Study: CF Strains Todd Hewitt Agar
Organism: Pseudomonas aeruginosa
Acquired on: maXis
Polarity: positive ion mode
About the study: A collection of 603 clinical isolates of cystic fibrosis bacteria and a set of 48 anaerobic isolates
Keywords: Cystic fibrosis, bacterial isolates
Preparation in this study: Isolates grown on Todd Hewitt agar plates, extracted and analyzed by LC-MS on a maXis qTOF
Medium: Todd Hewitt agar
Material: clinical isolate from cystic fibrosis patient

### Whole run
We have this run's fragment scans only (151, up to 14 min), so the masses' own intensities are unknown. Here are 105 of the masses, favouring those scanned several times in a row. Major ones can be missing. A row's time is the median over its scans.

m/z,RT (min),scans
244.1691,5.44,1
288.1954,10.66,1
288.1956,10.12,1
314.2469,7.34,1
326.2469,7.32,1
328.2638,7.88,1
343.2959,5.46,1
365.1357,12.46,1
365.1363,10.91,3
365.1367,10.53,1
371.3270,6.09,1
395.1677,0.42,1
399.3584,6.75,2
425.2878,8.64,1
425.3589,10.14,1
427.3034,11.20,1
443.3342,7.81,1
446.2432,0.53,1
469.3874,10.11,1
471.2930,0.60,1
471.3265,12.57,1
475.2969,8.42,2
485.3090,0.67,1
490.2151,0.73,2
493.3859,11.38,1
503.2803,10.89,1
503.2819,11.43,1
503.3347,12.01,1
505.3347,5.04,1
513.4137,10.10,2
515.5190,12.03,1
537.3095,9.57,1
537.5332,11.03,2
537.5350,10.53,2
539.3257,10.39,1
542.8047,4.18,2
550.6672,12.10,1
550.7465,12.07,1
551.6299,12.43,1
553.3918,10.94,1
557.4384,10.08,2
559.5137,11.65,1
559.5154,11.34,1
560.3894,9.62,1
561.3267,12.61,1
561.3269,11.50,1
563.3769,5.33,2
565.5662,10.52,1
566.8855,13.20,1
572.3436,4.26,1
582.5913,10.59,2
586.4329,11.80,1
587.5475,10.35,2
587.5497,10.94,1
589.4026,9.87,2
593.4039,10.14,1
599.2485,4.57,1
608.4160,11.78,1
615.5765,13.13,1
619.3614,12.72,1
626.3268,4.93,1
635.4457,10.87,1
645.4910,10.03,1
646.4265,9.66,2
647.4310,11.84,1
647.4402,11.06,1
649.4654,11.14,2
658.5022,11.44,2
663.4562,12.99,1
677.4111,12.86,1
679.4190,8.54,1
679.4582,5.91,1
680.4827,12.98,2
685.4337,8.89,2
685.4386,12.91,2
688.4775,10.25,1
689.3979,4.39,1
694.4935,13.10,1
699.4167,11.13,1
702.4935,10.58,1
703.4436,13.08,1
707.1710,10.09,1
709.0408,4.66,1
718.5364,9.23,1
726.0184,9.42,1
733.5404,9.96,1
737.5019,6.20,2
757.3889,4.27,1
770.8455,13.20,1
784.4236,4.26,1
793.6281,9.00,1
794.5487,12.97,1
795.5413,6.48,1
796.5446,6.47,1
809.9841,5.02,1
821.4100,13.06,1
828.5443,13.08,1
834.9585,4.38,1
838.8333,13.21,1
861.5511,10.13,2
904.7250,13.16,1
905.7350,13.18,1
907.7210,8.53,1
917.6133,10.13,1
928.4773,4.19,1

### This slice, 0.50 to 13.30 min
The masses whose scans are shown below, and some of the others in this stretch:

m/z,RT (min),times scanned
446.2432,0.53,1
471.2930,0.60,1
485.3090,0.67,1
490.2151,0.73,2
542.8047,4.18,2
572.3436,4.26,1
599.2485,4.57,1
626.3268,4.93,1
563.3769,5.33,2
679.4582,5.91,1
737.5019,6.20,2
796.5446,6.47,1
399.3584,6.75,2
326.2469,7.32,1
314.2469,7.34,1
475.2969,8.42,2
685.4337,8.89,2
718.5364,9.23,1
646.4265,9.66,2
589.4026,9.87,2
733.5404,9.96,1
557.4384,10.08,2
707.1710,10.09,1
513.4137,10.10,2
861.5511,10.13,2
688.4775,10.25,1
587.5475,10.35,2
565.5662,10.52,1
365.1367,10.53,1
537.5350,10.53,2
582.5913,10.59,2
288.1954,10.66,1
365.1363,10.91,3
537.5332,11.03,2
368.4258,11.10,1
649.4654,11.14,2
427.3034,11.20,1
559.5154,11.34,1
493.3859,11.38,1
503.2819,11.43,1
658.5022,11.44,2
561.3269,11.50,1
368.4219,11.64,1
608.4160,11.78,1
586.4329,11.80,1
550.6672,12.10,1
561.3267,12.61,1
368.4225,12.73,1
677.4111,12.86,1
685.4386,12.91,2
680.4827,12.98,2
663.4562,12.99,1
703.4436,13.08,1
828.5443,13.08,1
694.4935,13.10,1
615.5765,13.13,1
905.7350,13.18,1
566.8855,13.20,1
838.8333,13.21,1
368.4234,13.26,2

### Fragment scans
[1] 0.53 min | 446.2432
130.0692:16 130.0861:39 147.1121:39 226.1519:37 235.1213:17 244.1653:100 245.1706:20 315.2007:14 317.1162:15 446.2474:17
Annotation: Likely formula C19H35N5O5S ([M+H]+, ion C19H36N5O5S+). A better scan would help confirm this. (p = 0.91).
Peak formulas, by exact mass: 130.0692 C6H12NS+ | 130.0861 C6H12NO2+ | 147.1121 C6H15N2O2+ | 226.1519 C6H20N5O4+ | 244.1653 C11H22N3O3+ | 315.2007 C14H27N4O4+ | 317.1162 C13H21N2O5S+
Structure candidates for C19H35N5O5S [M+H]+, most likely first: CSCCC(N)C(=O)NC(C)C(=O)N1CCCC1C(=O)NC(CCCCN)C(=O)O (in silico) 0.19 | something else 0.81

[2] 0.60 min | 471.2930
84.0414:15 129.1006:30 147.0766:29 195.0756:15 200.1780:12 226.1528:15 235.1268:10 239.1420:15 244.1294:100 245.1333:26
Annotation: Ion formula probably C21H39N6O6+. (p = 0.57).
Peak formulas, by exact mass: 147.0766 C5H11N2O3+ | 195.0756 C9H11N2O3+ | 239.1420 C17H19O+ | 244.1294 C10H18N3O4+

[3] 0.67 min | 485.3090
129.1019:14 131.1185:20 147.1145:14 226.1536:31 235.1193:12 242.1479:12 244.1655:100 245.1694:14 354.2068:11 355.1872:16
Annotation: By mass alone: 131.1185 C6H15N2O+.

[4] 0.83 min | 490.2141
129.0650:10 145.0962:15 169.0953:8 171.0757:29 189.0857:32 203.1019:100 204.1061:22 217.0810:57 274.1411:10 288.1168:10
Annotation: Ion formula probably C19H32N5O10+. (p = 0.69).
Peak formulas, by exact mass: 129.0650 C5H9N2O2+ | 145.0962 C6H13N2O2+ | 171.0757 C7H11N2O3+ | 189.0857 C7H13N2O4+ | 203.1019 C8H15N2O4+ | 217.0810 C8H13N2O5+ | 288.1168 C11H18N3O6+

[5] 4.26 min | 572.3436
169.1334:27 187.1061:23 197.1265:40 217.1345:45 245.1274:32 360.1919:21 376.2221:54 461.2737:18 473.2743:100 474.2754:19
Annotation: Ion formula probably C30H46N5O6+. (p = 0.65).
Peak formulas, by exact mass: 169.1334 C9H17N2O+ | 187.1061 C8H15N2O3+ | 217.1345 C13H17N2O+ | 245.1274 C14H17N2O2+ | 360.1919 C19H26N3O4+ | 376.2221 C20H30N3O4+ | 461.2737 C24H37N4O5+ | 473.2743 C25H37N4O5+ loss of C5H9NO
Structure candidates for C30H45N5O6 [M+H]+, most likely first: CC(C)CC(NC(=O)C(Cc1ccccc1)NC(=O)C1CCCN1C(=O)C1CCCN1C(=O)C(N)C(C)C)C(=O)O 0.17 | something else 0.83

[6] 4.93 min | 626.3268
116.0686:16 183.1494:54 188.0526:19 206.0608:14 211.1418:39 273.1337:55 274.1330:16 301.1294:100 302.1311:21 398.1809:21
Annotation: Likely formula C31H43N7O7 ([M+H]+, ion C31H44N7O7+). (p = 0.78).
Peak formulas, by exact mass: 183.1494 C10H19N2O+ | 398.1809 C20H24N5O4+

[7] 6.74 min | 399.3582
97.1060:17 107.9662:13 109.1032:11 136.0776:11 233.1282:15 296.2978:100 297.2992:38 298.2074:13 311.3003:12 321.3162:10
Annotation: Likely formula C23H46N2O3 ([M+H]+, ion C23H47N2O3+). Much of the strong signal is not assigned to this ion.

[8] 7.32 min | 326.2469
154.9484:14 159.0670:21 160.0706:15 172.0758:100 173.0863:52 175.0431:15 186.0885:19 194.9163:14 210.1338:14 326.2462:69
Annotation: Likely formula C22H31NO ([M+H]+, ion C22H32NO+). Much of the strong signal is not assigned to this ion.

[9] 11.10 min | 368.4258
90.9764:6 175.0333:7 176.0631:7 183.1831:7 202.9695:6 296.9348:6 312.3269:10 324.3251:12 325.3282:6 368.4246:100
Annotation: Ion formula probably C25H54N+. A better scan would help confirm this.

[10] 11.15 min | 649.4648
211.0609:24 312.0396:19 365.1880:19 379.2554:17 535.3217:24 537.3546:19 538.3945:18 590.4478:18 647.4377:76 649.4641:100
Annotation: Unknown.

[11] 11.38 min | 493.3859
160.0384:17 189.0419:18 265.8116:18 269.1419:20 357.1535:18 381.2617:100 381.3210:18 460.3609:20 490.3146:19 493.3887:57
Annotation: Ion formula probably C28H54NaO5+. A better scan would help confirm this. Much of the strong signal is not assigned to this ion.

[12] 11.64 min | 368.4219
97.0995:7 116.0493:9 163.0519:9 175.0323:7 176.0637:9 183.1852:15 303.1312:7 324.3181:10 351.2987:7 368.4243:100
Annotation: Ion formula probably C25H54N+. A better scan would help confirm this.

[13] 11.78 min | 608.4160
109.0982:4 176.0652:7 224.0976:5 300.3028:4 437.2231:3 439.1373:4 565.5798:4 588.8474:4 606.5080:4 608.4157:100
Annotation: Ion formula probably C38H55N3NaO2+. This ion alone may not settle the call.

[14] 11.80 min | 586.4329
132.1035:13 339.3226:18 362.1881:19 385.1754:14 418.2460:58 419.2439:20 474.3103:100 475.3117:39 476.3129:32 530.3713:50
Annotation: Ion formula probably C38H56N3O2+. A better scan would help confirm this. Much of the strong signal is not assigned to this ion.

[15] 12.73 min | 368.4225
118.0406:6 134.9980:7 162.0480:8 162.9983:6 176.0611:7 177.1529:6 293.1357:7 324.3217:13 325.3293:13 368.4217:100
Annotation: Ion formula probably C25H54N+. A better scan would help confirm this.

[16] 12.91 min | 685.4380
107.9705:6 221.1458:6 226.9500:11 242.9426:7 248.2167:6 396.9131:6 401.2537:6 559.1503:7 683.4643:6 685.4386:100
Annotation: Ion formula probably C42H63NaO4P+. This ion alone may not settle the call.

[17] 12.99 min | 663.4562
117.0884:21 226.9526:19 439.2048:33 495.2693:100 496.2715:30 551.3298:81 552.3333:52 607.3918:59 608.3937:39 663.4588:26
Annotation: Composition C42H64O4P+; not identified further.

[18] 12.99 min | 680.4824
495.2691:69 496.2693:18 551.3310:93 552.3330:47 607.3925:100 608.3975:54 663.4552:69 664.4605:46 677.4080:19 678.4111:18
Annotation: [M+NH4]+ of C42H63O4P; probably Tris(2,4-di-tert-butylphenyl)phosphate, CC(C)(C)c1ccc(OP(=O)(Oc2ccc(C(C)(C)C)cc2C(C)(C)C)Oc2ccc(C(C)(C)C)cc2C(C)(C)C)c(C(C)(C)C)c1 or a near isomer. (p = 0.81).
Peak formulas, by exact mass: 551.3310 C34H48O4P+ | 607.3925 C38H56O4P+ loss of C4H11N | 663.4552 C42H64O4P+ loss of NH3
Structure candidates for C42H63O4P [M+NH4]+, most likely first: Tris(2,4-di-tert-butylphenyl)phosphate, CC(C)(C)c1ccc(OP(=O)(Oc2ccc(C(C)(C)C)cc2C(C)(C)C)Oc2ccc(C(C)(C)C)cc2C(C)(C)C)c(C(C)(C)C)c1 0.42 | something else 0.58

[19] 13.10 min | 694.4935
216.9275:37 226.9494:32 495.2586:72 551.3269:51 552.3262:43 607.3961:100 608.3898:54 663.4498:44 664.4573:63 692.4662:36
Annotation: Losses from the precursor: CH5N to 663.4498.

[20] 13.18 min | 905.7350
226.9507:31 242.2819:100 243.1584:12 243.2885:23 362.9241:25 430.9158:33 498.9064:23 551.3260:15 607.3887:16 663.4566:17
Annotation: Ion formula probably C58H98NO6+. What was isolated is the M+1 isotope of that ion.

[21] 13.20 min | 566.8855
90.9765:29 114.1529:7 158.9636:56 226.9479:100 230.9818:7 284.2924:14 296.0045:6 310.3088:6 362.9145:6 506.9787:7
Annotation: Likely salt cluster ion. (p = 0.80)

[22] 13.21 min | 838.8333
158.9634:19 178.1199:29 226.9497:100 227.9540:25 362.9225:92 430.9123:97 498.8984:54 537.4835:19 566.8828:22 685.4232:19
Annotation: Likely salt cluster ion. A better scan would help confirm this. (p = 0.68)

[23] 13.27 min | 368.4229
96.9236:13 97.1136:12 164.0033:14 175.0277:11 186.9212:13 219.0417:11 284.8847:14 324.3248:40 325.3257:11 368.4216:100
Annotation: Ion formula probably C25H54N+. A better scan would help confirm this. Much of the strong signal is not assigned to this ion.

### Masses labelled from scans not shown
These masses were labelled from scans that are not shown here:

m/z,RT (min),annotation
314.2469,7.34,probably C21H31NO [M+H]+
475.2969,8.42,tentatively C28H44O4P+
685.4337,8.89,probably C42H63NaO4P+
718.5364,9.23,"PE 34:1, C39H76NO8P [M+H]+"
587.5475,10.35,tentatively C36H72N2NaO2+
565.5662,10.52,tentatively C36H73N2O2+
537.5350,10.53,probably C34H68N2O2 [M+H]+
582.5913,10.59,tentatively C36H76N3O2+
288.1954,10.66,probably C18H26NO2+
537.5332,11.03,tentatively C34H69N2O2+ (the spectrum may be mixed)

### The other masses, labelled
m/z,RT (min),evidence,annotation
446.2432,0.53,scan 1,probably C19H35N5O5S [M+H]+
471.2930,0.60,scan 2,tentatively C21H39N6O6+
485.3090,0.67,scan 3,not assigned
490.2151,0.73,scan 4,tentatively C19H32N5O10+
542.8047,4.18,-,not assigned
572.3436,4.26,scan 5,tentatively C30H46N5O6+
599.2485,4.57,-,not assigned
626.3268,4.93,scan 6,probably C31H43N7O7 [M+H]+
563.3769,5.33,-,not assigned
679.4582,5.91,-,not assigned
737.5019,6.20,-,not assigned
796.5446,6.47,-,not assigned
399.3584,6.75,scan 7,probably C23H46N2O3 [M+H]+ (the spectrum may be mixed)
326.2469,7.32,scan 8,probably C22H31NO [M+H]+ (the spectrum may be mixed)
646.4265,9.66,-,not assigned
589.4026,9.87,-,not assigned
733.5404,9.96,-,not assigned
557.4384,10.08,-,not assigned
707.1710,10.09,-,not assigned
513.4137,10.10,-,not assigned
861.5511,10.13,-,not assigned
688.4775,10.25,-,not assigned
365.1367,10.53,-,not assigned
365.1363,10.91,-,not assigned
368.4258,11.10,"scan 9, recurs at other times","tentatively C25H54N+ (perhaps background, or a peak's tail)"
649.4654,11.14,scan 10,not assigned
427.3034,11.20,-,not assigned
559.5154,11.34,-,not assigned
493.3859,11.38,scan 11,tentatively C28H54NaO5+ (the spectrum may be mixed)
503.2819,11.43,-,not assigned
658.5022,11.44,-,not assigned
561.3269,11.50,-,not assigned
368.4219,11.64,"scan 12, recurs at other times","tentatively C25H54N+ (perhaps background, or a peak's tail)"
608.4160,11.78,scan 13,tentatively C38H55N3NaO2+
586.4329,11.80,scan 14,tentatively C38H56N3O2+ (the spectrum may be mixed)
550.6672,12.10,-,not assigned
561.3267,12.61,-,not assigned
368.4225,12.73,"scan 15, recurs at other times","tentatively C25H54N+ (perhaps background, or a peak's tail)"
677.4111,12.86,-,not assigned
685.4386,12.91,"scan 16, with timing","probably [M+Na]+ of the molecule that gives 680.4827 (likely Tris(2,4-di-tert-butylphenyl)phosphate or an isomer), usually a lab contaminant"
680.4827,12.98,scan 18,"likely Tris(2,4-di-tert-butylphenyl)phosphate or an isomer, C42H63O4P [M+NH4]+, usually a lab contaminant"
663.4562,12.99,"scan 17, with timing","probably [M+H]+ of the molecule that gives 680.4827 (likely Tris(2,4-di-tert-butylphenyl)phosphate or an isomer), usually a lab contaminant"
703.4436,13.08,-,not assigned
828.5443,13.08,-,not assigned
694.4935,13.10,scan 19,not assigned
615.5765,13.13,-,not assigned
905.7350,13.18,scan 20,perhaps an isotope peak of C58H98NO6+
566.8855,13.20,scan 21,probably a salt cluster ion
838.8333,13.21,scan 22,probably a salt cluster ion
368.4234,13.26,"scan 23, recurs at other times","tentatively C25H54N+ (the spectrum may be mixed) (perhaps background, or a peak's tail)"

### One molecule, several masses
- At 12.98 min, 3 masses probably come from one molecule, likely Tris(2,4-di-tert-butylphenyl)phosphate or an isomer (C42H63O4P), usually a lab contaminant: 680.4827 [M+NH4]+, 663.4562 [M+H]+ and 685.4386 [M+Na]+.